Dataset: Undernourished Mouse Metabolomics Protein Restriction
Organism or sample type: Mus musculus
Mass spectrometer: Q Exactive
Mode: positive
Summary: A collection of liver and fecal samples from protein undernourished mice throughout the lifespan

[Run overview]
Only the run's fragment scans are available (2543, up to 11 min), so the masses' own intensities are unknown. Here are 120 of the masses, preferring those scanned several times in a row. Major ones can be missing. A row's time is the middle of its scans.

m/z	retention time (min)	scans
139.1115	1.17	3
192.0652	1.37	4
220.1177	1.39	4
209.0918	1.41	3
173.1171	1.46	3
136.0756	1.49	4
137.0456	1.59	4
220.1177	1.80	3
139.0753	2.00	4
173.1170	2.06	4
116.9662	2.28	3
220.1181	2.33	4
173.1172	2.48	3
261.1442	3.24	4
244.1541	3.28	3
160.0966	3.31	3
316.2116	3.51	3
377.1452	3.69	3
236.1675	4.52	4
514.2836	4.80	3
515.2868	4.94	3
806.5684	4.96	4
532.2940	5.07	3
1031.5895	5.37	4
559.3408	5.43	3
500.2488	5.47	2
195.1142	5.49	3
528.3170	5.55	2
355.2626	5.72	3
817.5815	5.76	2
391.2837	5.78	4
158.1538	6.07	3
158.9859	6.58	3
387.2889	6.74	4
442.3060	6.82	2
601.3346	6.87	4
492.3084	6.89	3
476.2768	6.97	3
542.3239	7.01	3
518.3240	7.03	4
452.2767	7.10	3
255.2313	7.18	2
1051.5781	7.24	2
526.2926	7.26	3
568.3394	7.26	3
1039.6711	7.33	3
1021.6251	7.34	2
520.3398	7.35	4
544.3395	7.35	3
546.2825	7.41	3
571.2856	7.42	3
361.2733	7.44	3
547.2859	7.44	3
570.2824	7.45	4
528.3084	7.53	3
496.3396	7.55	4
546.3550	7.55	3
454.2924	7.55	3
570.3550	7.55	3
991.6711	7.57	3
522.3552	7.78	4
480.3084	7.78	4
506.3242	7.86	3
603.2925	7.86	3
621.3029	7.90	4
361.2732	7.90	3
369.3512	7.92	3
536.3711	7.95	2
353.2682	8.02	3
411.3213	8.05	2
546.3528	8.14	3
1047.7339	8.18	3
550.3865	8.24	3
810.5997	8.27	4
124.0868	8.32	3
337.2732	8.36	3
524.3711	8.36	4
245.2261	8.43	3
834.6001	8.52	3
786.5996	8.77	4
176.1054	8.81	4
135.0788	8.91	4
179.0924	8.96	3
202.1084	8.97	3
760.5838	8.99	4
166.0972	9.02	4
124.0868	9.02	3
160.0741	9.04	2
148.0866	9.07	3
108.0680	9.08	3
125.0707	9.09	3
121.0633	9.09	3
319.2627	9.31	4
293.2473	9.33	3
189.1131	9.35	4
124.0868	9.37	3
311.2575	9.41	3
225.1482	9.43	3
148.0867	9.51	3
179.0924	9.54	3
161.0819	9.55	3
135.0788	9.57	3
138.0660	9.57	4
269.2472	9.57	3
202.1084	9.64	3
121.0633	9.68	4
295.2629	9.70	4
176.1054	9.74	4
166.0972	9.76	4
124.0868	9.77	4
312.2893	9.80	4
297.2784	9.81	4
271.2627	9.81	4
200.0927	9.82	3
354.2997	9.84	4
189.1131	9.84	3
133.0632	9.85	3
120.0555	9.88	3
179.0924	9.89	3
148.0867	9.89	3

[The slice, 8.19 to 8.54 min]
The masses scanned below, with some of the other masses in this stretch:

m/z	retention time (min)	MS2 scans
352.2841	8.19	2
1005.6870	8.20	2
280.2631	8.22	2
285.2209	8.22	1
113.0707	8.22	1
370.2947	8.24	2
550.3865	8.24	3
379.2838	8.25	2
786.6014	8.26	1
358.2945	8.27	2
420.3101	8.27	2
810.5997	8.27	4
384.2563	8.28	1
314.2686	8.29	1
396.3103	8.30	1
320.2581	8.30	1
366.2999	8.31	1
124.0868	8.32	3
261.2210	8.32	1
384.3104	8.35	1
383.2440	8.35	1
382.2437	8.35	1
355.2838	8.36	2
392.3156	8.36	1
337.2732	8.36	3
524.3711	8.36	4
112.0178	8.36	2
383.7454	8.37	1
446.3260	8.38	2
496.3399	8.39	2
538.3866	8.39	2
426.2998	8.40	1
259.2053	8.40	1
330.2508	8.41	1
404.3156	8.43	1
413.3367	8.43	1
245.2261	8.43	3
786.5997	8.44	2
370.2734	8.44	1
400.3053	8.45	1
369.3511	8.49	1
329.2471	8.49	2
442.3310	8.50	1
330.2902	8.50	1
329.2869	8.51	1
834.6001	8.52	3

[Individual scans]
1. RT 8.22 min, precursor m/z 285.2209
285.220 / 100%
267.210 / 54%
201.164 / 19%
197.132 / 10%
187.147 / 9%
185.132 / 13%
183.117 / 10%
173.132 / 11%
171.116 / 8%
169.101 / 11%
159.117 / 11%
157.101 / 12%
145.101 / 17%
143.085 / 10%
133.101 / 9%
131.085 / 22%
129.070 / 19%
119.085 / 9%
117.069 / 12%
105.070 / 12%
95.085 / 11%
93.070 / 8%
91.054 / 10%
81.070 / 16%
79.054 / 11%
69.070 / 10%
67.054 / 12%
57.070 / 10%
The ion is C20H29O+. Confidence 1.00. Likely class: Fatty Acyls.
Peak assignments:
- 57.070 C4H9+
- 67.054 C5H7+
- 69.070 C5H9+
- 79.054 C6H7+
- 81.070 C6H9+
- 91.054 C7H7+
- 93.070 C7H9+
- 95.085 C7H11+
- 105.070 C8H9+
- 117.069 C9H9+
- 119.085 C9H11+
- 129.070 C10H9+
- 131.085 C10H11+
- 133.101 C10H13+
- 143.085 C11H11+
- 145.101 C11H13+
- 157.101 C12H13+
- 159.117 C12H15+
- 169.101 C13H13+
- 171.116 C13H15+
- 173.132 C13H17+
- 183.117 C14H15+
- 185.132 C14H17+
- 187.147 C14H19+
- 197.132 C15H17+
- 201.164 C15H21+
- 267.210 C20H27+
- 285.220 C20H29O+ (precursor)

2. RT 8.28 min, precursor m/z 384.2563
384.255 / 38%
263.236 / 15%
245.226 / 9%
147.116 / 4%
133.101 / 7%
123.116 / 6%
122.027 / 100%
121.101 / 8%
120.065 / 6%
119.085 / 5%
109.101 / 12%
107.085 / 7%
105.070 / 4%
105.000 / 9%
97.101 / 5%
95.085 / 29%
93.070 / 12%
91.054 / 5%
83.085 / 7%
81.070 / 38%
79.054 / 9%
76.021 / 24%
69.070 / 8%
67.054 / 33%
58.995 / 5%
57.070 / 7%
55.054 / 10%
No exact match. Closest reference: FA 18:2 amide of serine ([M+H]+ 368.2795), shifted by +15.9772 (+S -O). That gives C21H37NO3S ([M+H]+). Treat the relationship as a lead only.
Peak assignments:
- 79.054 C6H7+
- 81.070 C6H9+
- 83.085 C6H11+
- 91.054 C7H7+
- 93.070 C7H9+
- 95.085 C7H11+
- 97.101 C7H13+
- 105.070 C8H9+
- 107.085 C8H11+
- 109.101 C8H13+
- 119.085 C9H11+
- 121.101 C9H13+
- 122.027 C3H8NO2S+
- 123.116 C9H15+
- 133.101 C10H13+
- 147.116 C11H15+
- 245.226 C18H29+
- 263.236 C18H31O+
- 384.255 C21H38NO3S+ (precursor)

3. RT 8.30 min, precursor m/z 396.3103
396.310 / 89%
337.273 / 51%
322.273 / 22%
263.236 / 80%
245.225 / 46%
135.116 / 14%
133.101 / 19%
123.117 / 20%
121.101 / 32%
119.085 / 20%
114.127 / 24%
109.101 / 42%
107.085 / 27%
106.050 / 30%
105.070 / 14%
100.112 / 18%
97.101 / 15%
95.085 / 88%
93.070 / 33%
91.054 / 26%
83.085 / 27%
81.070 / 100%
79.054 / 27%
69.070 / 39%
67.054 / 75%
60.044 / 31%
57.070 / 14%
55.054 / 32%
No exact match. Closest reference: Neodihydroprotolichesterinic acid, CC1C(=O)OC(CCCCCCCCCC(C)(C)C)C1C(=O)O ([M+CH3CN+H]+ 368.2795), shifted by +28.0313 (+C2H4). That gives C21H38O4 ([M+CH3CN+H]+). The scaffold is a hypothesis.
Peak assignments:
- 55.054 C4H7+
- 57.070 C4H9+
- 67.054 C5H7+
- 69.070 C5H9+
- 79.054 C6H7+
- 81.070 C6H9+
- 83.085 C6H11+
- 91.054 C7H7+
- 93.070 C7H9+
- 95.085 C7H11+
- 97.101 C7H13+
- 105.070 C8H9+
- 107.085 C8H11+
- 109.101 C8H13+
- 119.085 C9H11+
- 121.101 C9H13+
- 123.117 C9H15+
- 133.101 C10H13+
- 135.116 C10H15+
- 245.225 C18H29+
- 263.236 C18H31O+
- 337.273 C21H37O3+
- 396.310 C23H42NO4+ (precursor)

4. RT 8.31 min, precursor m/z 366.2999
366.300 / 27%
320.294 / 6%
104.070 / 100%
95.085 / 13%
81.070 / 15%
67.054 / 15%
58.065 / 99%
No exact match. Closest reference: FA 18:2 amide of norvaline ([M+H]+ 380.3159), shifted by -14.0157 (-CH2). Likely C22H39NO3, observed as [M+H]+. Reads as one CH2 fewer (demethylated form or lower homolog). The scaffold is a hypothesis.
Peak assignments:
- 58.065 C3H8N+
- 67.054 C5H7+
- 81.070 C6H9+
- 95.085 C7H11+
- 104.070 C4H10NO2+
- 320.294 C21H38NO+
- 366.300 C22H40NO3+ (precursor)

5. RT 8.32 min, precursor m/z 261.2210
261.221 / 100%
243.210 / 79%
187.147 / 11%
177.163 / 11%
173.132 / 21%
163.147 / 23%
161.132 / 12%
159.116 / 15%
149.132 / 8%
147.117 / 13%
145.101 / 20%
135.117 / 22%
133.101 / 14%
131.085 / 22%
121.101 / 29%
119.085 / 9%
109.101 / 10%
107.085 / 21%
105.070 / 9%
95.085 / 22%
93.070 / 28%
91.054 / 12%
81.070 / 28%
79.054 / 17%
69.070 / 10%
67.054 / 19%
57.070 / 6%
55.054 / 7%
The ion is C18H29O+. Confidence 1.00. Likely class: Fatty Acyls.
Peak assignments:
- 55.054 C4H7+
- 57.070 C4H9+
- 67.054 C5H7+
- 69.070 C5H9+
- 79.054 C6H7+
- 81.070 C6H9+
- 91.054 C7H7+
- 93.070 C7H9+
- 95.085 C7H11+
- 105.070 C8H9+
- 107.085 C8H11+
- 109.101 C8H13+
- 119.085 C9H11+
- 121.101 C9H13+
- 131.085 C10H11+
- 133.101 C10H13+
- 135.117 C10H15+
- 145.101 C11H13+
- 147.117 C11H15+
- 149.132 C11H17+
- 159.116 C12H15+
- 161.132 C12H17+
- 163.147 C12H19+
- 173.132 C13H17+
- 177.163 C13H21+
- 187.147 C14H19+
- 243.210 C18H27+
- 261.221 C18H29O+ (precursor)

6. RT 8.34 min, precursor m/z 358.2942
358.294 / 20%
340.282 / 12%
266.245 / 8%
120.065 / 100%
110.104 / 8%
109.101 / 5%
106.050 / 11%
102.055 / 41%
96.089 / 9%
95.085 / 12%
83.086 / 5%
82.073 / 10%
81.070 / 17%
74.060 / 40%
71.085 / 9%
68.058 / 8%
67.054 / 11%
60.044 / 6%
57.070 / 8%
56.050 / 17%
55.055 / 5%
Level 3: C20H39NO4 | [M+H]+ | Thr-C16:0 or isomer | CCCCCCCCCCCCCCCC(=O)NC(C(=O)O)C(C)O Alternative with the same formula: CCCCCCCCCCCCCCCC(=O)NC(CCO)C(=O)O.
Peak assignments:
- 56.050 C3H6N+
- 57.070 C4H9+
- 67.054 C5H7+
- 71.085 C5H11+
- 74.060 C3H8NO+
- 81.070 C6H9+
- 83.086 C6H11+
- 95.085 C7H11+
- 102.055 C4H8NO2+
- 109.101 C8H13+
- 120.065 C4H10NO3+
- 358.294 C20H40NO4+ (precursor)

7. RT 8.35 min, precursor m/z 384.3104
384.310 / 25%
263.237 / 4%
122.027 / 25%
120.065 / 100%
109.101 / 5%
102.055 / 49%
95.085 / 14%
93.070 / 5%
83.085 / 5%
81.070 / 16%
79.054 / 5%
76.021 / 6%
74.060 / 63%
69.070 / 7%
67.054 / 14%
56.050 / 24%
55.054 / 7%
The ion is C22H42NO4+. Confidence 1.00. Likely class: Carboxylic acids and derivatives.
Peak assignments:
- 55.054 C4H7+
- 56.050 C3H6N+
- 67.054 C5H7+
- 69.070 C5H9+
- 74.060 C3H8NO+
- 79.054 C6H7+
- 81.070 C6H9+
- 83.085 C6H11+
- 93.070 C7H9+
- 95.085 C7H11+
- 102.055 C4H8NO2+
- 109.101 C8H13+
- 120.065 C4H10NO3+
- 263.237 C18H31O+
- 384.310 C22H42NO4+ (precursor)

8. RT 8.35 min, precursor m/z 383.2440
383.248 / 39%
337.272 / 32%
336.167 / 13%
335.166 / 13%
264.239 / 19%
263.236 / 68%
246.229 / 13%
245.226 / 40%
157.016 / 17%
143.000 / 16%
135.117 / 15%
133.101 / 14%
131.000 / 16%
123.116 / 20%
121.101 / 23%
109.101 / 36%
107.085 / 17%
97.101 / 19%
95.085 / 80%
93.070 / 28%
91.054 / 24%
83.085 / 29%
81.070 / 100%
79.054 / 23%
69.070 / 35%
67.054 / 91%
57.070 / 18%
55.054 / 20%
Low-mass fragments fit 135.117 C10H15+, 133.101 C10H13+, 123.116 C9H15+, 121.101 C9H13+, 109.101 C8H13+, 107.085 C8H11+, 97.101 C7H13+, 95.085 C7H11+, 93.070 C7H9+, 91.054 C7H7+, 83.085 C6H11+, 81.070 C6H9+, 79.054 C6H7+, 69.070 C5H9+, 67.054 C5H7+, 57.070 C4H9+, 55.054 C4H7+. Often a marker: 91.054 (benzyl or tropylium); isomers are possible. Tentative formulas, best first: C22H31N4O2+, score 0.36.

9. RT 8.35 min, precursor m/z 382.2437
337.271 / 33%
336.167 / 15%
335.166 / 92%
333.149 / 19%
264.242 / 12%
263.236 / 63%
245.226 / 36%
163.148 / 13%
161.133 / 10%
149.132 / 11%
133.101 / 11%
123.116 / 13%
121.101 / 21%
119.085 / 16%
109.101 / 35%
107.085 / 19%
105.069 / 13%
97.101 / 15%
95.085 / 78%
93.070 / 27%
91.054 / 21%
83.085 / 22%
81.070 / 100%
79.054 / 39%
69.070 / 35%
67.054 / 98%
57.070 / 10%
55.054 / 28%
Low-mass fragments fit 163.148 C12H19+, 161.133 C12H17+, 149.132 C11H17+, 133.101 C10H13+, 123.116 C9H15+, 121.101 C9H13+, 119.085 C9H11+, 109.101 C8H13+, 107.085 C8H11+, 97.101 C7H13+, 95.085 C7H11+, 93.070 C7H9+, 91.054 C7H7+, 83.085 C6H11+, 81.070 C6H9+, 79.054 C6H7+, 69.070 C5H9+, 67.054 C5H7+, 57.070 C4H9+, 55.054 C4H7+. Often a marker: 91.054 (benzyl or tropylium); isomers are possible.

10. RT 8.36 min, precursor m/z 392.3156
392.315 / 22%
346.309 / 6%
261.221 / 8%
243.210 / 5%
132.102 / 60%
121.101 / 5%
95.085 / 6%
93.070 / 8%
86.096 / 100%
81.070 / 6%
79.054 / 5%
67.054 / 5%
C24H42NO3+; most likely C24H41NO3 as [M+H]+. No structure assigned. Confidence 0.98. Likely class: Carboxylic acids and derivatives.
Peak assignments:
- 67.054 C5H7+
- 79.054 C6H7+
- 81.070 C6H9+
- 86.096 C5H12N+
- 93.070 C7H9+
- 95.085 C7H11+
- 121.101 C9H13+
- 132.102 C6H14NO2+
- 243.210 C18H27+
- 261.221 C18H29O+
- 346.309 C23H40NO+
- 392.315 C24H42NO3+ (precursor)

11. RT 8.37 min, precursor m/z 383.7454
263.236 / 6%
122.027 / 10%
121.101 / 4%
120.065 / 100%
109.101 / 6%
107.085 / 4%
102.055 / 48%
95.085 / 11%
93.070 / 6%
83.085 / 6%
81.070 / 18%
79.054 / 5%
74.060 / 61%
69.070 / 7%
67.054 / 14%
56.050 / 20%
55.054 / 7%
Low-mass fragments fit 120.065 C4H10NO3+, 109.101 C8H13+, 102.055 C4H8NO2+, 95.085 C7H11+, 93.070 C7H9+, 83.085 C6H11+, 81.070 C6H9+, 74.060 C3H8NO+, 69.070 C5H9+, 67.054 C5H7+, 56.050 C3H6N+, 55.054 C4H7+.

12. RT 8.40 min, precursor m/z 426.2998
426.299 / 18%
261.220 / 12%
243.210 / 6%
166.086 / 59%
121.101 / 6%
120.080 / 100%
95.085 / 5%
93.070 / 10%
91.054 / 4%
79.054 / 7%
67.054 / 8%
C27H39NO3, seen as [M+H]+: FA 18:3 amide of phenylalanine. Compound class: N-acyl amide.
Peak assignments:
- 67.054 C5H7+
- 79.054 C6H7+
- 91.054 C7H7+
- 93.070 C7H9+
- 95.085 C7H11+
- 120.080 C8H10N+
- 121.101 C9H13+
- 166.086 C9H12NO2+
- 243.210 C18H27+
- 261.220 C18H29O+
- 426.299 C27H40NO3+ (precursor)

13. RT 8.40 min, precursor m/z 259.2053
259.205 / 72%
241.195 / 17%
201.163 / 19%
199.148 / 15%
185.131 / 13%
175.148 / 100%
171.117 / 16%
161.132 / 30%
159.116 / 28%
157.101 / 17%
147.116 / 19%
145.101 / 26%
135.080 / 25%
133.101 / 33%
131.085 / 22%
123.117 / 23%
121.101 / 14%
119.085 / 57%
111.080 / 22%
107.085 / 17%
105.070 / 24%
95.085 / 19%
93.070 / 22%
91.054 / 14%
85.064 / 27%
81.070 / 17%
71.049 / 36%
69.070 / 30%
The ion is C18H27O+. Confidence 1.00. Likely class: Prenol lipids.
Peak assignments:
- 69.070 C5H9+
- 71.049 C4H7O+
- 81.070 C6H9+
- 85.064 C5H9O+
- 91.054 C7H7+
- 93.070 C7H9+
- 95.085 C7H11+
- 105.070 C8H9+
- 107.085 C8H11+
- 111.080 C7H11O+
- 119.085 C9H11+
- 121.101 C9H13+
- 123.117 C9H15+
- 131.085 C10H11+
- 133.101 C10H13+
- 135.080 C9H11O+
- 145.101 C11H13+
- 147.116 C11H15+
- 157.101 C12H13+
- 159.116 C12H15+
- 161.132 C12H17+
- 171.117 C13H15+
- 175.148 C13H19+
- 185.131 C14H17+
- 199.148 C15H19+
- 201.163 C15H21+
- 241.195 C18H25+
- 259.205 C18H27O+ (precursor)

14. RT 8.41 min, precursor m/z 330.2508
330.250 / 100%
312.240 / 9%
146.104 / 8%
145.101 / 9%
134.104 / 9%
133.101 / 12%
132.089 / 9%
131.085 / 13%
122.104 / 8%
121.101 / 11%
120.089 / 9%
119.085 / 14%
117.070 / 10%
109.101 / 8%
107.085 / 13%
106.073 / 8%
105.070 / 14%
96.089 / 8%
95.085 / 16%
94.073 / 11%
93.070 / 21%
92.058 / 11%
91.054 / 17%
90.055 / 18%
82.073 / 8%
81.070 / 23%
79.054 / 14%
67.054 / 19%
The ion is C22H33O2+. The selected precursor is its M+1 isotope peak. Confidence 0.98.

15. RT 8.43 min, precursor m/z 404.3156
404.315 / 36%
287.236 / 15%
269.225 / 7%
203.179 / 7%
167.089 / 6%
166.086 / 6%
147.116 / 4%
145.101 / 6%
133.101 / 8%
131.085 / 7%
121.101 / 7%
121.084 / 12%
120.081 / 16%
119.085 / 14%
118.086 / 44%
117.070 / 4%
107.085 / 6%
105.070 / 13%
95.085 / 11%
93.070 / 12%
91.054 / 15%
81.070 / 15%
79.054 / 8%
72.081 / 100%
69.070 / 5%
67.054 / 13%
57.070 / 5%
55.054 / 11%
C25H42NO3+; most likely C25H41NO3 as [M+H]+. No structure assigned. Confidence 0.94. Likely class: Carboxylic acids and derivatives.
Peak assignments:
- 55.054 C4H7+
- 57.070 C4H9+
- 67.054 C5H7+
- 69.070 C5H9+
- 72.081 C4H10N+
- 79.054 C6H7+
- 81.070 C6H9+
- 91.054 C7H7+
- 93.070 C7H9+
- 95.085 C7H11+
- 105.070 C8H9+
- 107.085 C8H11+
- 117.070 C9H9+
- 118.086 C5H12NO2+
- 119.085 C9H11+
- 120.081 C8H10N+
- 121.101 C9H13+
- 131.085 C10H11+
- 133.101 C10H13+
- 145.101 C11H13+
- 147.116 C11H15+
- 166.086 C9H12NO2+
- 203.179 C15H23+
- 269.225 C20H29+
- 287.236 C20H31O+
- 404.315 C25H42NO3+ (precursor)

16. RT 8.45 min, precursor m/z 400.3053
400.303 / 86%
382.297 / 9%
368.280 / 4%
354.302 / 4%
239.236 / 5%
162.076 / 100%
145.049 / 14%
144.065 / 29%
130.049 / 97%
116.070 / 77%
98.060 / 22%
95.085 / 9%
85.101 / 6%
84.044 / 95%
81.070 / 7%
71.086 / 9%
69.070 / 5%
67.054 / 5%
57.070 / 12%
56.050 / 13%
C22H42NO5+; most likely C22H41NO5 as [M+H]+. No structure assigned. Confidence 0.99. Likely class: Carboxylic acids and derivatives.
Peak assignments:
- 56.050 C3H6N+
- 57.070 C4H9+
- 67.054 C5H7+
- 69.070 C5H9+
- 71.086 C5H11+
- 81.070 C6H9+
- 84.044 C4H6NO+
- 85.101 C6H13+
- 95.085 C7H11+
- 98.060 C5H8NO+
- 116.070 C5H10NO2+
- 130.049 C5H8NO3+
- 144.065 C6H10NO3+
- 145.049 C6H9O4+
- 162.076 C6H12NO4+
- 239.236 C16H31O+
- 400.303 C22H42NO5+ (precursor)
Ranked candidates for C22H41NO5 [M+H]+:
- 2-(hexadecanoylamino)-5-methoxy-5-oxopentanoic acid, CCCCCCCCCCCCCCCC(=O)NC(CCC(=O)OC)C(=O)O: 13%
- aminoadipic acid-C16:0, CCCCCCCCCCCCCCCC(=O)NC(CCCC(=O)O)C(=O)O (in silico): 3%
- none of these: 84%

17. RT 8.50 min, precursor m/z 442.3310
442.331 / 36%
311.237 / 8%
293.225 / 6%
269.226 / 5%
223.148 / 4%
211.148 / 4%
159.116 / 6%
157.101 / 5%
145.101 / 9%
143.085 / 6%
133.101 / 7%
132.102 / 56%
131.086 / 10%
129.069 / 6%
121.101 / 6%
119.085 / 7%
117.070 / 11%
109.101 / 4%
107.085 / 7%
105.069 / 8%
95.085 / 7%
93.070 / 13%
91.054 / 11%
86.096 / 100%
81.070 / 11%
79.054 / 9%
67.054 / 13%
C28H44NO3+; most likely C28H43NO3 as [M+H]+. No structure assigned. Confidence 0.94. Likely class: Carboxylic acids and derivatives.
Peak assignments:
- 67.054 C5H7+
- 79.054 C6H7+
- 81.070 C6H9+
- 86.096 C5H12N+
- 91.054 C7H7+
- 93.070 C7H9+
- 95.085 C7H11+
- 105.069 C8H9+
- 107.085 C8H11+
- 109.101 C8H13+
- 117.070 C9H9+
- 119.085 C9H11+
- 121.101 C9H13+
- 129.069 C10H9+
- 131.086 C10H11+
- 132.102 C6H14NO2+
- 133.101 C10H13+
- 143.085 C11H11+
- 145.101 C11H13+
- 157.101 C12H13+
- 159.116 C12H15+
- 211.148 C16H19+
- 223.148 C17H19+
- 269.226 C20H29+
- 293.225 C22H29+
- 311.237 C22H31O+
- 442.331 C28H44NO3+ (precursor)

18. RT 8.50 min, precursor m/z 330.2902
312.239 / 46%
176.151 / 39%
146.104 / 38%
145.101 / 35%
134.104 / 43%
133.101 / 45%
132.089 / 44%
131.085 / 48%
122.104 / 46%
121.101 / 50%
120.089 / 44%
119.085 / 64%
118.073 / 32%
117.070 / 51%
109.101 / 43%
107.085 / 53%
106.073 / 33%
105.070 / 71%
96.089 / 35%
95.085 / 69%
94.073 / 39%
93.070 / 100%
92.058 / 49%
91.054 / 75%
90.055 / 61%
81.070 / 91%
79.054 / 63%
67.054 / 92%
Low-mass fragments fit 145.101 C11H13+, 133.101 C10H13+, 131.085 C10H11+, 121.101 C9H13+, 119.085 C9H11+, 117.070 C9H9+, 109.101 C8H13+, 107.085 C8H11+, 105.070 C8H9+, 95.085 C7H11+, 93.070 C7H9+, 91.054 C7H7+, 90.055 C3H8NO2+, 81.070 C6H9+, 79.054 C6H7+, 67.054 C5H7+. Often a marker: 91.054 (benzyl or tropylium); isomers are possible. Tentative formulas, best first: C21H36N3+, score 0.24.

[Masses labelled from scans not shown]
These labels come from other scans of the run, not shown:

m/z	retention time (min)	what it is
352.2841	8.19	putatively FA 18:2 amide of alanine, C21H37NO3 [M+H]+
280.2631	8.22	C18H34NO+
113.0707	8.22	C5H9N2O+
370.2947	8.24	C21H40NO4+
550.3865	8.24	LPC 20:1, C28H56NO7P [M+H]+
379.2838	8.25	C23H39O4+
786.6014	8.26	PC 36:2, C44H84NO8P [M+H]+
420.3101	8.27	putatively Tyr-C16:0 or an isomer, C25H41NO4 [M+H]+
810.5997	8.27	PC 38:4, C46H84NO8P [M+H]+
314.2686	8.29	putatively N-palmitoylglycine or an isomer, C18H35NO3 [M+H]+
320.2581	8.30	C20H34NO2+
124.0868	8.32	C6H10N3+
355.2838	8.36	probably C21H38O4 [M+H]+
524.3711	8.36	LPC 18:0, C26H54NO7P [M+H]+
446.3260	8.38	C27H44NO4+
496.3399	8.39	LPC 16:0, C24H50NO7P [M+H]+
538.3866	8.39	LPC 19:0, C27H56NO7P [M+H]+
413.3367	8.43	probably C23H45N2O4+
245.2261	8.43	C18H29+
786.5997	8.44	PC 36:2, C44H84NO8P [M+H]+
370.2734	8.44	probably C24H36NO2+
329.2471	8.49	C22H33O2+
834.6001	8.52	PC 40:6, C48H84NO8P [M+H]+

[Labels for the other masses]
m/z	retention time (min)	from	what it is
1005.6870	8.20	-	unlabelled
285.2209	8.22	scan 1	C20H29O+
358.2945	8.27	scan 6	tentatively Thr-C16:0 or an isomer, C20H39NO4 [M+H]+
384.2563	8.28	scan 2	probably C21H37NO3S [M+H]+
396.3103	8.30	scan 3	probably C21H38O4 [M+CH3CN+H]+
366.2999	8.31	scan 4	probably C22H39NO3 [M+H]+
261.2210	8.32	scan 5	C18H29O+
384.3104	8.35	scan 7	C22H42NO4+
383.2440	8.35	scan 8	unlabelled
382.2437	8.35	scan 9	unlabelled
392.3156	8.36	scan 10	probably C24H41NO3 [M+H]+
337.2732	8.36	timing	probably [M+H-H2O]+ of the molecule that gives 355.2838 (C21H38O4)
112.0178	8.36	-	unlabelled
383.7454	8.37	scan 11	unlabelled
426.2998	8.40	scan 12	putatively FA 18:3 amide of phenylalanine, C27H39NO3 [M+H]+
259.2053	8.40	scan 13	C18H27O+
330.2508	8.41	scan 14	perhaps an isotope peak of C22H33O2+
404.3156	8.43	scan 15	probably C25H41NO3 [M+H]+
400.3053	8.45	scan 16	probably C22H41NO5 [M+H]+
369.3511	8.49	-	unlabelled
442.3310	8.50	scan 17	probably C28H43NO3 [M+H]+
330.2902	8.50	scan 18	unlabelled
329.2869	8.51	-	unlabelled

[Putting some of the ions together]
- At 8.36 min, 2 masses probably come from one molecule, C21H38O4: 355.2838 [M+H]+ and 337.2732 [M+H-H2O]+.